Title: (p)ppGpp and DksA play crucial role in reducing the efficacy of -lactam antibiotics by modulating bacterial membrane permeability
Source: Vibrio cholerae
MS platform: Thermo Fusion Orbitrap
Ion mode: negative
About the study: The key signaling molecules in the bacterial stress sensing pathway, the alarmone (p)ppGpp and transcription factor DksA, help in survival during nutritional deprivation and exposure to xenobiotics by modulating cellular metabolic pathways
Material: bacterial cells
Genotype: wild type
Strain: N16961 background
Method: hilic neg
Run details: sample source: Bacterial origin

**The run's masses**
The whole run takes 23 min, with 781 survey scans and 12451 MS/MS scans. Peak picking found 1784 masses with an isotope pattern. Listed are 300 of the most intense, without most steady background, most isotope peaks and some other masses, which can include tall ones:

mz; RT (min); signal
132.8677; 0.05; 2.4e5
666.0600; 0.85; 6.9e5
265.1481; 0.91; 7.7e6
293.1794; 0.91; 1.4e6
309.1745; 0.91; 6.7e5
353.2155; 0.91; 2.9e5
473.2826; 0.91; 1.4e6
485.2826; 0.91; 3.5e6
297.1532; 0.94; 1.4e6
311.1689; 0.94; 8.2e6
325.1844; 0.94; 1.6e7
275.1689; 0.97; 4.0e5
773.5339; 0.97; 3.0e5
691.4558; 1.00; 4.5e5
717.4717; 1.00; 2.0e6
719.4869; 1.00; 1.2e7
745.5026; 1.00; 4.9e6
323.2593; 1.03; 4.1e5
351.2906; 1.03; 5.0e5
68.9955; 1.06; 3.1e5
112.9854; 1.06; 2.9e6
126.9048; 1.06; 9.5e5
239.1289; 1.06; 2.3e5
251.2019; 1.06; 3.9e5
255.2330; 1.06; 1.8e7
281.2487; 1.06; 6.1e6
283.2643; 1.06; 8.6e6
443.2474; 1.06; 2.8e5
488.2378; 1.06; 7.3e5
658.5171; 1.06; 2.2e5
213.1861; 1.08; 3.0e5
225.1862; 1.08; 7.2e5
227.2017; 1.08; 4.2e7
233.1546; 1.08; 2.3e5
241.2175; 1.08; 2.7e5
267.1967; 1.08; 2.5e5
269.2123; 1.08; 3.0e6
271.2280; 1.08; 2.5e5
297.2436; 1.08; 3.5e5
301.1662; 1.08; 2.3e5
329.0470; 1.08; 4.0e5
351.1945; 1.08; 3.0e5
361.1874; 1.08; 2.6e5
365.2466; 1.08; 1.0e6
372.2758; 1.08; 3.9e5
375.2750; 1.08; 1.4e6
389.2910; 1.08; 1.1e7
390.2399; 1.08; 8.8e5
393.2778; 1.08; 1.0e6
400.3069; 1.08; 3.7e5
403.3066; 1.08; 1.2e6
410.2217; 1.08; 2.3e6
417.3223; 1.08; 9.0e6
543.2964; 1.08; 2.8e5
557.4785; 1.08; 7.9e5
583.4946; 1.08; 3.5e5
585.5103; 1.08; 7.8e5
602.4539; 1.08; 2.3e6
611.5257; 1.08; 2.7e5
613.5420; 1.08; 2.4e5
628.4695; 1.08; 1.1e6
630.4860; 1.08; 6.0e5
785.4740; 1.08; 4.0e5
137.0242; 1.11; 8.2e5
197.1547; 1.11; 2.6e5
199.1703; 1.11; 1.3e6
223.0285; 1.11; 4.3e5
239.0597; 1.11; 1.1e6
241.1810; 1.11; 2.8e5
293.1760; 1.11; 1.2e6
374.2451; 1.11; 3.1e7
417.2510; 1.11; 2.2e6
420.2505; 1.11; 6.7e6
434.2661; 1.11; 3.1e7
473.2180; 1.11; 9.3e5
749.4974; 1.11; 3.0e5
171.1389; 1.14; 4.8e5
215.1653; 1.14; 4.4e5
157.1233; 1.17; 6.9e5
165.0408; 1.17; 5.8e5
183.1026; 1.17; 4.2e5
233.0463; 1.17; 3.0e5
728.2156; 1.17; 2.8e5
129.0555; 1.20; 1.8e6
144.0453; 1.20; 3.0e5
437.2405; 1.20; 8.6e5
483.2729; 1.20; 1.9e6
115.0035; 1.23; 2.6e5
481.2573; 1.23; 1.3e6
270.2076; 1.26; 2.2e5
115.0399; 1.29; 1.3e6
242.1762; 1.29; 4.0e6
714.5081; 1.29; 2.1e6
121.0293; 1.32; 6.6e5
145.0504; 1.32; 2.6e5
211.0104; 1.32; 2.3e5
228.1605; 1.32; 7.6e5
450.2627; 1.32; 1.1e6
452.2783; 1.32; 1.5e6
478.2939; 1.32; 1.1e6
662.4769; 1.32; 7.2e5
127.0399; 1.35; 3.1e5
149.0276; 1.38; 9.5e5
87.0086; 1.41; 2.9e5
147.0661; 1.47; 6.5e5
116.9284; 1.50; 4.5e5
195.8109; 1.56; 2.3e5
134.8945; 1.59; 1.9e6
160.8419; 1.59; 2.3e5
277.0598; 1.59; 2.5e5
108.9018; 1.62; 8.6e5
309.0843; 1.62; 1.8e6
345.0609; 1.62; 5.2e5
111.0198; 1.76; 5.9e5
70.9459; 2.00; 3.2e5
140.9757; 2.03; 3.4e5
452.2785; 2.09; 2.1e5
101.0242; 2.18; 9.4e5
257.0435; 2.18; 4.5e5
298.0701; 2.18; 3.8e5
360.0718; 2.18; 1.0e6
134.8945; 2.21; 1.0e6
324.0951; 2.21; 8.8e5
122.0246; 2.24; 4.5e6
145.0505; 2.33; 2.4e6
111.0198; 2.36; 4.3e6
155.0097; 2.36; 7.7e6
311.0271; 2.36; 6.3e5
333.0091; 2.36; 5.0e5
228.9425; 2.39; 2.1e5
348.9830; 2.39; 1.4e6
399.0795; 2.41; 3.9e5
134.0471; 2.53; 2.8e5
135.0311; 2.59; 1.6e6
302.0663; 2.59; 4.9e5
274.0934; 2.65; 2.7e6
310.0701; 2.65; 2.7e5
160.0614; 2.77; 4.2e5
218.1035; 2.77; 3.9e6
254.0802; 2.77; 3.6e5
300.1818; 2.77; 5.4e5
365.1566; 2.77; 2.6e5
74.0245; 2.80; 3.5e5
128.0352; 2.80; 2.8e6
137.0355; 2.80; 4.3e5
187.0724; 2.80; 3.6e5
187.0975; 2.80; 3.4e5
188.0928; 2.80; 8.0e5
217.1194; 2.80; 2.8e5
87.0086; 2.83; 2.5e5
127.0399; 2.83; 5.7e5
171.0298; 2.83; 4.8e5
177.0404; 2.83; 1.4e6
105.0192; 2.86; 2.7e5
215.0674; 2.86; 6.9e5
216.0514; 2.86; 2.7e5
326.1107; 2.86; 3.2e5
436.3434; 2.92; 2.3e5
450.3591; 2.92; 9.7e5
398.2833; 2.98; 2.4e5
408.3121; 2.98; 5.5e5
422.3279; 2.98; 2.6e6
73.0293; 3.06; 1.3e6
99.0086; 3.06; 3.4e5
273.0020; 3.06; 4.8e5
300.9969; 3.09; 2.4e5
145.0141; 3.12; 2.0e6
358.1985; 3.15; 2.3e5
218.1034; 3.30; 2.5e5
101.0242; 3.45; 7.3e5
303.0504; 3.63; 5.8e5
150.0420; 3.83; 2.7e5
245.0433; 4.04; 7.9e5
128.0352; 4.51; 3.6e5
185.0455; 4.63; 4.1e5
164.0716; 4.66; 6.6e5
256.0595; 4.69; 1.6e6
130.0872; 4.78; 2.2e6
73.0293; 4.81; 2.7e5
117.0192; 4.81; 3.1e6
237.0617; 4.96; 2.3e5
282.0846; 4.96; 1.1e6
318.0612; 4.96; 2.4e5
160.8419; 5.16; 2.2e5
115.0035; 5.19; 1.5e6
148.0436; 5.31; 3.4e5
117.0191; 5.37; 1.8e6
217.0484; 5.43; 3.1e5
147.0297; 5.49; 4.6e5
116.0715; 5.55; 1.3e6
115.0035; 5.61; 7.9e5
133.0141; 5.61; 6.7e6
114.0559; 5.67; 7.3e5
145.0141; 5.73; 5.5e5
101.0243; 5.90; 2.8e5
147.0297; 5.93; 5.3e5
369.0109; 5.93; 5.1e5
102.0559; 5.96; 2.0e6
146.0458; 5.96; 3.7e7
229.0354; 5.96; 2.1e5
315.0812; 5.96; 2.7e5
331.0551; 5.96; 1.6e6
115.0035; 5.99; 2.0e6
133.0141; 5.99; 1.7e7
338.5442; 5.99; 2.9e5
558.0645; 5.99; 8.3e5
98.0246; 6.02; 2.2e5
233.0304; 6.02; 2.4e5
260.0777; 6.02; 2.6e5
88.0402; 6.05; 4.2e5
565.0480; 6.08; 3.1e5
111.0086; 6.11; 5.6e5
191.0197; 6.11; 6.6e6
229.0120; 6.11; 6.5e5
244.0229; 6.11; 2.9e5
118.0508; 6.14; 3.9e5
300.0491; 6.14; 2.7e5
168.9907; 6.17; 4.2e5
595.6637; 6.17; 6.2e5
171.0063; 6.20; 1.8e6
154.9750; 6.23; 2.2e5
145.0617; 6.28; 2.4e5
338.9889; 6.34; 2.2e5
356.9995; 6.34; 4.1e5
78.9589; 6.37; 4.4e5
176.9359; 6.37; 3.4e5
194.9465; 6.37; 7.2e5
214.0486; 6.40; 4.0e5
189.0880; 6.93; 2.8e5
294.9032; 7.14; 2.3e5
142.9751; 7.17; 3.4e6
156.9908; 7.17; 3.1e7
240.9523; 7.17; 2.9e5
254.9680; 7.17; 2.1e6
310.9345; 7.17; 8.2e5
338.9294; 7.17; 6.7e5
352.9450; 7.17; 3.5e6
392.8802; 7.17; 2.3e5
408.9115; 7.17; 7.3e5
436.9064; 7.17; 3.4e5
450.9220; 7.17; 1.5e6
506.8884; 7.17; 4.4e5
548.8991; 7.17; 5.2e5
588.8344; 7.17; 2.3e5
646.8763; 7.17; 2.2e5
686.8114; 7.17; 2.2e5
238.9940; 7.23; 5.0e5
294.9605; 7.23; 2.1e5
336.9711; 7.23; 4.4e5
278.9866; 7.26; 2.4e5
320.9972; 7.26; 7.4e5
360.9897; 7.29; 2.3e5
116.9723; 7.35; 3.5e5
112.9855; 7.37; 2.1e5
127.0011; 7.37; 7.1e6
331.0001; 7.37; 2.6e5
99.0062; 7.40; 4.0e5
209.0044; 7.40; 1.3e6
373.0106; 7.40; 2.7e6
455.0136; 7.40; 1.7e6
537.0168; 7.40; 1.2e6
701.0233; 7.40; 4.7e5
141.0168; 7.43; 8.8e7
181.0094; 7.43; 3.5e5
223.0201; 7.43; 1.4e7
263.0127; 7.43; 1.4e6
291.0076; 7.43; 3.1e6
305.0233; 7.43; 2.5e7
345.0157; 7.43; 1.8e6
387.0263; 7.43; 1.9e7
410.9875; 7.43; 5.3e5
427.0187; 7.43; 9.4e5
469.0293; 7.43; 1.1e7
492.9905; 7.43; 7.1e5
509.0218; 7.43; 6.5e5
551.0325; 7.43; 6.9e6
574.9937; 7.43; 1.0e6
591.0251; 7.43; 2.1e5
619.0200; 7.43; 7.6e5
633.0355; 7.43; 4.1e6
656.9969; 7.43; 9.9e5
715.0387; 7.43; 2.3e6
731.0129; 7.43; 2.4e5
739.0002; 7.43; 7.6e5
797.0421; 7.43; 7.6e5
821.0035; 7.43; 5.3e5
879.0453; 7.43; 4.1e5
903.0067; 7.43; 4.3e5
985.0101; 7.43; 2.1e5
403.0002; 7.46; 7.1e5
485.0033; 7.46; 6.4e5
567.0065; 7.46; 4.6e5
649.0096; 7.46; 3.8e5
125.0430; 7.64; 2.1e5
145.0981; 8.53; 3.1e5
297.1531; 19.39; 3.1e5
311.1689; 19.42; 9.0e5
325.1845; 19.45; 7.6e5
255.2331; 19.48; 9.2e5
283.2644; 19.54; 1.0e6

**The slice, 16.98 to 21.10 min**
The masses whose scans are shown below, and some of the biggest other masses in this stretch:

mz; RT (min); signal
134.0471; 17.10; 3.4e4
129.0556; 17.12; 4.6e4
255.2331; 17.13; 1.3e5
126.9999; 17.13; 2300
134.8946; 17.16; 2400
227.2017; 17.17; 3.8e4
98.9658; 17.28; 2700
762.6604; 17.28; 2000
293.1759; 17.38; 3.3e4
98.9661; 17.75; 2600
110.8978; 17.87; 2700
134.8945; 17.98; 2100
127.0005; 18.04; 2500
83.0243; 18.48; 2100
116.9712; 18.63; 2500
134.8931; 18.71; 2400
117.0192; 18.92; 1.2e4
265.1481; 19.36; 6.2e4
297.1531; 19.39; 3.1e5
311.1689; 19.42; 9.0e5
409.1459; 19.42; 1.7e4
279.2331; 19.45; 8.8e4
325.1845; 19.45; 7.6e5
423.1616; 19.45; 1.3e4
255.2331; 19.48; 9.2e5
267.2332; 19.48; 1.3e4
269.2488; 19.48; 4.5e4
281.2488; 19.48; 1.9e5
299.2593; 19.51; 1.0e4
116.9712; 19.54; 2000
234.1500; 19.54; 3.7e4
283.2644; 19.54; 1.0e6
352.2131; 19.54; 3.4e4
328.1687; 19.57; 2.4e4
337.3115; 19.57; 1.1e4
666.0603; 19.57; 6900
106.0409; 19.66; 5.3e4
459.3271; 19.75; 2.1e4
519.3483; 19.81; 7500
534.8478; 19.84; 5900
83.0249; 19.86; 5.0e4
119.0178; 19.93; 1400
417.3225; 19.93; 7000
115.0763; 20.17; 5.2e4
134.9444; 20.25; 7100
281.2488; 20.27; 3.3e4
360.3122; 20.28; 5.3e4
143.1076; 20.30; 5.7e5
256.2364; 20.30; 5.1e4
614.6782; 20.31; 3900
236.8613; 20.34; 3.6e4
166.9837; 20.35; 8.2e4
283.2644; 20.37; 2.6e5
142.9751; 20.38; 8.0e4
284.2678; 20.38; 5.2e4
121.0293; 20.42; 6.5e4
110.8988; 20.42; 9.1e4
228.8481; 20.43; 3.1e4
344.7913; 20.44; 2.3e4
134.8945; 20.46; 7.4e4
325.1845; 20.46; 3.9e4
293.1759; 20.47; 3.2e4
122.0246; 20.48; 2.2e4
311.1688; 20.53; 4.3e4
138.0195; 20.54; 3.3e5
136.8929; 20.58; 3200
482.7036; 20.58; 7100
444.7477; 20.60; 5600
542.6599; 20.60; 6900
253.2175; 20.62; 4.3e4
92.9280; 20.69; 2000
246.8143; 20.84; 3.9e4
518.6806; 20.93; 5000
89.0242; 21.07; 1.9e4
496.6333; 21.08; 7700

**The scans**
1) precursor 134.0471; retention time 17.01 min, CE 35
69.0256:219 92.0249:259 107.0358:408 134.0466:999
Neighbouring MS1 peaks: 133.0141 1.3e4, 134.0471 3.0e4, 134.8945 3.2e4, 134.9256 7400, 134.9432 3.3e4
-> Ion formula C5H4N5-; adduct and structure open. Confidence 0.99.

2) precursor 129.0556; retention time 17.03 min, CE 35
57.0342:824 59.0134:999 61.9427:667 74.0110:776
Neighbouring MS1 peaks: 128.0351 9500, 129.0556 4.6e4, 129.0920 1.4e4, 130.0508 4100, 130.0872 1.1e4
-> Ion formula C6H9O3-; adduct and structure open. Confidence 0.93.

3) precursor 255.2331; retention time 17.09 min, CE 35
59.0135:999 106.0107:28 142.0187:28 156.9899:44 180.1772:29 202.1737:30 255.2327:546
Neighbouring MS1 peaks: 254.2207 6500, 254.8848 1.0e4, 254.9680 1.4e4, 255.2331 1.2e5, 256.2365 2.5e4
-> Ion C16H31O2-, likely [M-H]- of C16H32O2; structure open. Confidence 0.94.
Candidates for C16H32O2 [M-H]-, with the chance of each:
- Tetradecyl acetate, CCCCCCCCCCCCCCOC(C)=O (0.15)
- not listed (0.85)

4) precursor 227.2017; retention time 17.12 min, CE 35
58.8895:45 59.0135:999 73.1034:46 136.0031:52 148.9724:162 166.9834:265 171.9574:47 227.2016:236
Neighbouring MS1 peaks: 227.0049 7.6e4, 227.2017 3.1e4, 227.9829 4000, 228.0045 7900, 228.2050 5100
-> Ion C14H27O2-, likely [M-H]- of C14H28O2; structure open. Confidence 0.94.
Candidates for C14H28O2 [M-H]-, with the chance of each:
- Dodecyl acetate, CCCCCCCCCCCCOC(C)=O (0.11)
- Myristic acid, CCCCCCCCCCCCCC(=O)O (0.10)
- not listed (0.79)

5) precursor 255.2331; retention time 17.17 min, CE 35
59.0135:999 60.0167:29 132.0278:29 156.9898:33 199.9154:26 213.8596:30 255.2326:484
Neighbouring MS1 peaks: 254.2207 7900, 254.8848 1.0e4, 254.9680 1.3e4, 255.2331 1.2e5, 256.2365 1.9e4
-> Ion C16H31O2-, likely [M-H]- of C16H32O2; structure open. Confidence 0.94.

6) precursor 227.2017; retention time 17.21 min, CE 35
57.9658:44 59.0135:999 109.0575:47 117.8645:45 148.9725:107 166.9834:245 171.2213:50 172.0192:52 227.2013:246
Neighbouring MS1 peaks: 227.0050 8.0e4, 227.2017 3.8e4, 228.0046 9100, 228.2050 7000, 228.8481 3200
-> Ion C14H27O2-, likely [M-H]- of C14H28O2; structure open. Confidence 0.93. Class: Fatty Acyls.
Candidates for C14H28O2 [M-H]-, with the chance of each:
- Dodecyl acetate, CCCCCCCCCCCCOC(C)=O (0.11)
- Myristic acid, CCCCCCCCCCCCCC(=O)O (0.10)
- not listed (0.79)

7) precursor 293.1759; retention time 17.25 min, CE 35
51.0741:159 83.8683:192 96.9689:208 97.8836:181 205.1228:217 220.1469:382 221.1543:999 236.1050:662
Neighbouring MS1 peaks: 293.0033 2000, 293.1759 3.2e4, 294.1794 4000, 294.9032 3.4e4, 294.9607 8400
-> Ion formula C17H25O4-; adduct and structure open. Confidence 1.00.

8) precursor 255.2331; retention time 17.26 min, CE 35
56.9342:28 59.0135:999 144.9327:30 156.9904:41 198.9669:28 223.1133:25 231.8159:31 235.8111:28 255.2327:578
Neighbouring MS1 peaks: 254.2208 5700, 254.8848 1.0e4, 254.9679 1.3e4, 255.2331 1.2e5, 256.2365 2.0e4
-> Ion C16H31O2-, likely [M-H]- of C16H32O2; structure open. Confidence 0.90.
Candidates for C16H32O2 [M-H]-, with the chance of each:
- Tetradecyl acetate, CCCCCCCCCCCCCCOC(C)=O (0.13)
- not listed (0.87)

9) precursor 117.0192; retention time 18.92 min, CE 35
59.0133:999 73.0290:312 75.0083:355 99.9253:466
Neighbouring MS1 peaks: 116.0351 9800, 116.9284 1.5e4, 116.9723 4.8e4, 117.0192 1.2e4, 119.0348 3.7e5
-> Ion formula C4H5O4-; adduct and structure open. Confidence 1.00.

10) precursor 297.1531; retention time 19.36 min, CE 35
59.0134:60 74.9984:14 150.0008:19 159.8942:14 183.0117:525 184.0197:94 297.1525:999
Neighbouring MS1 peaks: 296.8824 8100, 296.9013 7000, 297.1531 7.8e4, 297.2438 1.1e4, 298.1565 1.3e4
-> Ion C16H25O3S-, likely [M-H]- of C16H26O3S; structure open. Confidence 0.99. Class: Benzene and substituted derivatives.
Candidates for C16H26O3S [M-H]-, with the chance of each:
- 4-decan-2-ylbenzenesulfonic acid, CCCCCCCCC(C)c1ccc(S(=O)(=O)O)cc1 (0.09)
- 4-decan-3-ylbenzenesulfonic acid, CCCCCCCC(CC)c1ccc(S(=O)(=O)O)cc1 (0.06)
- not listed (0.85)

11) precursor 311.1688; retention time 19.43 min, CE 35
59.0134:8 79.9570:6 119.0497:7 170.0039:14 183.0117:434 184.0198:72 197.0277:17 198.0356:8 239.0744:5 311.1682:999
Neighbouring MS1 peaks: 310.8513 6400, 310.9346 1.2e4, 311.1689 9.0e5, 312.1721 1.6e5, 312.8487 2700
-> Ion C17H27O3S-, likely [M-H]- of C17H28O3S; structure open. Confidence 0.99. Class: Benzene and substituted derivatives.
Candidates for C17H28O3S [M-H]-, with the chance of each:
- 4-undecan-3-ylbenzenesulfonic acid, CCCCCCCCC(CC)c1ccc(S(=O)(=O)O)cc1 (0.13)
- 4-undecan-6-ylbenzenesulfonic acid, CCCCCC(CCCCC)c1ccc(S(=O)(=O)O)cc1 (0.11)
- C11-LAS, CCCCCCC(CCCC)c1ccc(S(=O)(=O)O)cc1 (0.07)
- 4-undecan-2-ylbenzenesulfonic acid, CCCCCCCCCC(C)c1ccc(S(=O)(=O)O)cc1 (0.07)
- not listed (0.62)

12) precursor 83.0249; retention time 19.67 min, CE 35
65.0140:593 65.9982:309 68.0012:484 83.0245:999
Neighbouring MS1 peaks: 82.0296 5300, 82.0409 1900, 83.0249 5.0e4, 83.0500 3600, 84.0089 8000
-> Assigned product ions: 65.9982 C3NO-, 65.0140 C3HN2-. Ion C3H3N2O-, likely [M-H]- of C3H4N2O; structure open. Confidence 0.99.

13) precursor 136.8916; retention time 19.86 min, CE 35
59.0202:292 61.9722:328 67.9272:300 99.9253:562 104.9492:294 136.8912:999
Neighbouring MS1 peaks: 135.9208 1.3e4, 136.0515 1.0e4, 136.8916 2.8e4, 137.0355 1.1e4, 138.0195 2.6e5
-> Likely inorganic or metal-containing ion. Confidence 0.65. The spectrum may be mixed.

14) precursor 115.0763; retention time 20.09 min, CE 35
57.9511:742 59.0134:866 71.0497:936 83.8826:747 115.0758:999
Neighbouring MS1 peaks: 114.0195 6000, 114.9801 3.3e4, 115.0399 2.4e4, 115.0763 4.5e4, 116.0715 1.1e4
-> Fragment formulas: 71.0497 C4H7O-, 59.0134 C2H3O2-. Ion formula C6H11O2-; adduct and structure open. Confidence 0.91.

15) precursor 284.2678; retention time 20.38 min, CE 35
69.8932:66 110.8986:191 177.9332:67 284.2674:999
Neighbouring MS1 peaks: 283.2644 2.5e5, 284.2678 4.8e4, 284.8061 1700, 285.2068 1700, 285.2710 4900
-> Best ion formula, uncertain: C18H35O2-. The selected precursor is its M+1 isotope peak.

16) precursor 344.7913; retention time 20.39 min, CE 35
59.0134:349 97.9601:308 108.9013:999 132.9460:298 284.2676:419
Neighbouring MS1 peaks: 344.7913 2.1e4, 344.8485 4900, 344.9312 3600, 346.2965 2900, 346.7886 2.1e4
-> Likely inorganic or metal-containing ion. Confidence 0.65.

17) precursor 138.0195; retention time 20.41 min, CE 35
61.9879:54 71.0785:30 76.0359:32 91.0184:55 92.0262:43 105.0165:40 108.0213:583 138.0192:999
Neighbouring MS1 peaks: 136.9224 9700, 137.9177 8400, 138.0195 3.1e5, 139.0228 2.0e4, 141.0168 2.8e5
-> Ion C6H4NO3-, likely [M-H]- of C6H5NO3; structure open.

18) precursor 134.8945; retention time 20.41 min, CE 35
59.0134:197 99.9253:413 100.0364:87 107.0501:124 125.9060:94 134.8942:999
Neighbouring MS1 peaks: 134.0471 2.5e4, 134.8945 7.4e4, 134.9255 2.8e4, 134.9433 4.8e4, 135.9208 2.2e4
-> No confident match or formula. The spectrum may be mixed.

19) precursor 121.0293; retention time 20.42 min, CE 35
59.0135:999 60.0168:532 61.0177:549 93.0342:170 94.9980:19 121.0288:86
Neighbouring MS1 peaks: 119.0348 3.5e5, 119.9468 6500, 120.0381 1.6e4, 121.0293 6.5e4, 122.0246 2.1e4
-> Ion C7H5O2-, likely [M-H]- of C7H6O2; structure open.

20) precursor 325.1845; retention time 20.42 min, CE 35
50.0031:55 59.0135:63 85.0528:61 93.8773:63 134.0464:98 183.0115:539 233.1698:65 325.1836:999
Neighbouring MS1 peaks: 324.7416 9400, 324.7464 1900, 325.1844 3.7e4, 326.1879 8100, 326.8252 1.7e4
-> [M-H]- of C18H30O3S; a weak lead is Dodecylbenzenesulfonic acid, CCCCCCCCCCCCc1ccc(S(=O)(=O)O)cc1 or something close to it. Confidence 0.64. Class: Benzene and substituted derivatives. This scan alone may not settle the call.
Candidates for C18H30O3S [M-H]-, with the chance of each:
- Dodecylbenzenesulfonic acid, CCCCCCCCCCCCc1ccc(S(=O)(=O)O)cc1 (0.38)
- 4-dodecan-3-ylbenzenesulfonic acid, CCCCCCCCCC(CC)c1ccc(S(=O)(=O)O)cc1 (0.07)
- 3-dodecylbenzenesulfonic acid, CCCCCCCCCCCCc1cccc(S(=O)(=O)O)c1 (0.04)
- not listed (0.51)

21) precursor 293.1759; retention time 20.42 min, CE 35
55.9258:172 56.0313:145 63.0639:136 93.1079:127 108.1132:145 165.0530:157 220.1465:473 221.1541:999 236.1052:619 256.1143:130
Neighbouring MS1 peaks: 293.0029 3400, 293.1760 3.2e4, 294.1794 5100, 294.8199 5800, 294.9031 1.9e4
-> Ion formula C17H25O4-; adduct and structure open. This scan alone may not settle the call. Confidence 0.98.

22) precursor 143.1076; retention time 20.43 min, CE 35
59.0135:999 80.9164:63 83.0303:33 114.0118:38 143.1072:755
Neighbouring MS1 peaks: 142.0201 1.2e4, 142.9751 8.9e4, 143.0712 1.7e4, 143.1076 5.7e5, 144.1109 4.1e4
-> Ion C8H15O2-, likely [M-H]- of C8H16O2; structure open. Confidence 0.74.
Candidates for C8H16O2 [M-H]-, with the chance of each:
- Hexyl acetate, CCCCCCOC(C)=O (0.25)
- not listed (0.75)

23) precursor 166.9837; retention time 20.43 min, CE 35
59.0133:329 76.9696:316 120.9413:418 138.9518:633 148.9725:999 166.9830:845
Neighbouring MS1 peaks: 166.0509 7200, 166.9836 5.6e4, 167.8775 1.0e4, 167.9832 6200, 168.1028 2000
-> Likely inorganic or metal-containing ion. Confidence 0.80.

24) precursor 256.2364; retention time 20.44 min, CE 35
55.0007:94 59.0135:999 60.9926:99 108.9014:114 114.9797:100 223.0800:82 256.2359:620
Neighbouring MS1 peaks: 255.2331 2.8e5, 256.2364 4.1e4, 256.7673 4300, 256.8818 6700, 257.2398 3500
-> Ion C16H31O2-, likely [M-H]- of C16H32O2; structure open. The selected precursor is its M+1 isotope peak. Confidence 0.78.

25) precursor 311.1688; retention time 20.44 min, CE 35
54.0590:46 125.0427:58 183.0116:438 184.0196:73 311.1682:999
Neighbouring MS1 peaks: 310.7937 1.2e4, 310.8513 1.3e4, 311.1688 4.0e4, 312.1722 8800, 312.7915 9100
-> Best ion formula, uncertain: C17H27O3S-. Confidence 0.64.
Candidates for C17H28O3S [M-H]-, with the chance of each:
- 4-undecan-3-ylbenzenesulfonic acid, CCCCCCCCC(CC)c1ccc(S(=O)(=O)O)cc1 (0.18)
- 4-undecylbenzenesulfonic acid, CCCCCCCCCCCc1ccc(S(=O)(=O)O)cc1 (0.11)
- C11-LAS, CCCCCCC(CCCC)c1ccc(S(=O)(=O)O)cc1 (0.08)
- 4-undecan-2-ylbenzenesulfonic acid, CCCCCCCCCC(C)c1ccc(S(=O)(=O)O)cc1 (0.04)
- not listed (0.59)

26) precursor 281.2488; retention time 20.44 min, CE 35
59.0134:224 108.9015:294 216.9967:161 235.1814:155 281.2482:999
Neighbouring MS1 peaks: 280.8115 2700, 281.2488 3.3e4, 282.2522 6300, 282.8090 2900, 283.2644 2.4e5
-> Best ion formula, uncertain: C18H33O2-. This scan alone may not settle the call.

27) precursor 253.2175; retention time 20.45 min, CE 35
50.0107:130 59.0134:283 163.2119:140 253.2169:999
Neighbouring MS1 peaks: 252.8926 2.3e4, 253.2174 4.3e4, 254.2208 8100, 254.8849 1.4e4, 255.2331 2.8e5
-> Best ion formula, uncertain: C16H29O2-. This scan alone may not settle the call. Confidence 0.88.
Candidates for C16H30O2 [M-H]-, with the chance of each:
- 11Z-Tetradecenyl acetate, CCC=CCCCCCCCCCCOC(C)=O (0.20)
- 12-methyltridec-11-enyl acetate, CC(=O)OCCCCCCCCCCC=C(C)C (0.03)
- not listed (0.77)

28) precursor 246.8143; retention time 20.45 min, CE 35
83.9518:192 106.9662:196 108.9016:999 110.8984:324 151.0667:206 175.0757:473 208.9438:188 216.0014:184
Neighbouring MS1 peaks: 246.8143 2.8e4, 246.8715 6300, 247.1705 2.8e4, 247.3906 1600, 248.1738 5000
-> Likely inorganic or metal-containing ion. This scan alone may not settle the call. Confidence 0.78. The spectrum may be mixed.

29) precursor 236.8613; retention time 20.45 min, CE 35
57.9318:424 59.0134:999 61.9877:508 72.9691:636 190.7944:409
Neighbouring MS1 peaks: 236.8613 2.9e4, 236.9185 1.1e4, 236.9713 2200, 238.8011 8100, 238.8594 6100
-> Likely inorganic or metal-containing ion. Confidence 0.65.

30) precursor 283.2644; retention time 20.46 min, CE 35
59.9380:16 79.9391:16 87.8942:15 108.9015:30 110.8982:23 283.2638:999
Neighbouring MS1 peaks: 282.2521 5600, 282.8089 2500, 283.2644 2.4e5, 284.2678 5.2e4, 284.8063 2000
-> Best ion formula, uncertain: C18H35O2-. This scan alone may not settle the call.

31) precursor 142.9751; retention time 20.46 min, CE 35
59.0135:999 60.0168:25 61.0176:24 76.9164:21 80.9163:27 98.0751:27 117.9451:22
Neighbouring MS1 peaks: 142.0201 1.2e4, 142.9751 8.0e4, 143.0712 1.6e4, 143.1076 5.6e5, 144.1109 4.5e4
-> Best ion formula, uncertain: C2H4ClO5-. This ion alone may not settle the call. Confidence 0.63. The spectrum may be mixed.

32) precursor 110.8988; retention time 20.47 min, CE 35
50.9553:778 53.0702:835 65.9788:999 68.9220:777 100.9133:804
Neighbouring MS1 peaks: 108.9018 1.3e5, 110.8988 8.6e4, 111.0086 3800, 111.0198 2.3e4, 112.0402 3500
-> Likely inorganic or metal-containing ion. Confidence 0.65.

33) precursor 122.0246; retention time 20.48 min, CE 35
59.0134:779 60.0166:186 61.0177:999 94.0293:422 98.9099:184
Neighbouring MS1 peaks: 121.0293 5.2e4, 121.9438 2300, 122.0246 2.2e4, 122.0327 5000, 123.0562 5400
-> Ion C6H4NO2-, likely [M-H]- of C6H5NO2; structure open.

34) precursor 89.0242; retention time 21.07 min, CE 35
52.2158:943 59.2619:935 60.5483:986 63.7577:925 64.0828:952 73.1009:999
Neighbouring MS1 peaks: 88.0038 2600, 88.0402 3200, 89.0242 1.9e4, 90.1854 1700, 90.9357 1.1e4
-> Ion formula C3H5O3-; adduct and structure open. May be an in-source fragment. Some main peaks are unassigned, so the spectrum may be mixed.

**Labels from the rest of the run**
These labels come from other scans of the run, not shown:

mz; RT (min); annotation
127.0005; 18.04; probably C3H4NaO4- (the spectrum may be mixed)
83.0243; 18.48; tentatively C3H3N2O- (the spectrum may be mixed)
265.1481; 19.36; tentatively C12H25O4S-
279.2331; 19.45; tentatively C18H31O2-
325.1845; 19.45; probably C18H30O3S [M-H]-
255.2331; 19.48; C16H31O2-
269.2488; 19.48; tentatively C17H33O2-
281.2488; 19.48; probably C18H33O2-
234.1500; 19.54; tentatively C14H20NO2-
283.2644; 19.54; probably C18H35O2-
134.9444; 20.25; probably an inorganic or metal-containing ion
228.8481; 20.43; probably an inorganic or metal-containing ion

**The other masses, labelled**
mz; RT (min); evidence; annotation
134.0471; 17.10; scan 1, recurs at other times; C5H4N5- (perhaps background, or a peak's tail)
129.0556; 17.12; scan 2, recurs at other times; C6H9O3- (perhaps background, or a peak's tail)
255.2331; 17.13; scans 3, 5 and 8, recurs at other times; probably C16H32O2 [M-H]- (perhaps background, or a peak's tail)
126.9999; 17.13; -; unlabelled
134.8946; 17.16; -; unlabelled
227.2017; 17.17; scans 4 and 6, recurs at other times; probably C14H28O2 [M-H]- (perhaps background, or a peak's tail)
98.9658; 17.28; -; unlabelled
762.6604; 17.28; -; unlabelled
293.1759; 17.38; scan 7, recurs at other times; C17H25O4- (perhaps background, or a peak's tail)
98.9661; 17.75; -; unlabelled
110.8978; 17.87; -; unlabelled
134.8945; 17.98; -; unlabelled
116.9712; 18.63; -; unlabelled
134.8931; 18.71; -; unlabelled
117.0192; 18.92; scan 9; C4H5O4-
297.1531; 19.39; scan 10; probably C16H26O3S [M-H]-
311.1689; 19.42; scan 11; probably C17H28O3S [M-H]-
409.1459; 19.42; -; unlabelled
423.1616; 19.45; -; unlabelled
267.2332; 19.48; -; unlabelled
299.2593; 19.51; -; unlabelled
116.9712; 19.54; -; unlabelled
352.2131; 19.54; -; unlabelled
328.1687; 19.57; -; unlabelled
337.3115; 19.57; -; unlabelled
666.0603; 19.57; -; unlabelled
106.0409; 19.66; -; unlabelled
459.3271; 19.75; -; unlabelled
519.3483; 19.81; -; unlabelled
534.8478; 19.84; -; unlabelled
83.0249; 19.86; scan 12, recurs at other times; probably C3H4N2O [M-H]- (perhaps background, or a peak's tail)
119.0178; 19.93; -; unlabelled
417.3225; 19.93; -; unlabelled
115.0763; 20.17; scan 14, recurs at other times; C6H11O2- (perhaps background, or a peak's tail)
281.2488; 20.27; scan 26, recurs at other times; tentatively C18H33O2- (perhaps background, or a peak's tail)
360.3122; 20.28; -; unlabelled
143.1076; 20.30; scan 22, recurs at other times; probably C8H16O2 [M-H]- (perhaps background, or a peak's tail)
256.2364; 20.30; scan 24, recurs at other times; perhaps an isotope peak of C16H31O2- (perhaps background, or a peak's tail)
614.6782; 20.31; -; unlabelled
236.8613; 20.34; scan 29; probably an inorganic or metal-containing ion
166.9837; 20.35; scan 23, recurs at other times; probably an inorganic or metal-containing ion (perhaps background, or a peak's tail)
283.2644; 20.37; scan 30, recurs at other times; tentatively C18H35O2- (perhaps background, or a peak's tail)
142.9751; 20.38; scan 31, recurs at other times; tentatively C2H4ClO5- (the spectrum may be mixed) (perhaps background, or a peak's tail)
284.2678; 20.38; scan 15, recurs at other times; perhaps an isotope peak of C18H35O2- (perhaps background, or a peak's tail)
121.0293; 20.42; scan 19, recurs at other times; probably C7H6O2 [M-H]- (perhaps background, or a peak's tail)
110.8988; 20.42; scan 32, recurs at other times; probably an inorganic or metal-containing ion (perhaps background, or a peak's tail)
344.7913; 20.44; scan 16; probably an inorganic or metal-containing ion
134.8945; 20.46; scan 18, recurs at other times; unlabelled (perhaps background, or a peak's tail)
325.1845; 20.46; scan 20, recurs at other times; tentatively Dodecylbenzenesulfonic acid or an isomer, C18H30O3S [M-H]-, usually a lab contaminant (perhaps background, or a peak's tail)
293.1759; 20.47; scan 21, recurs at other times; probably C17H25O4- (perhaps background, or a peak's tail)
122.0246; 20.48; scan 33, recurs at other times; probably C6H5NO2 [M-H]- (perhaps background, or a peak's tail)
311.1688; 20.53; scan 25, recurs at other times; tentatively C17H27O3S- (perhaps background, or a peak's tail)
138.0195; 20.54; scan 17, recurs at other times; probably C6H5NO3 [M-H]- (perhaps background, or a peak's tail)
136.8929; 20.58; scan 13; probably an inorganic or metal-containing ion
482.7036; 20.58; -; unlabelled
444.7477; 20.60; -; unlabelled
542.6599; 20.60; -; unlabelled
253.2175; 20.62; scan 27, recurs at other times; tentatively C16H29O2- (perhaps background, or a peak's tail)
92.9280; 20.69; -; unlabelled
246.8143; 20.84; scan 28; probably an inorganic or metal-containing ion
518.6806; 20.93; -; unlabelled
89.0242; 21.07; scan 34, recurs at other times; probably C3H5O3- (the spectrum may be mixed) (perhaps background, or a peak's tail)
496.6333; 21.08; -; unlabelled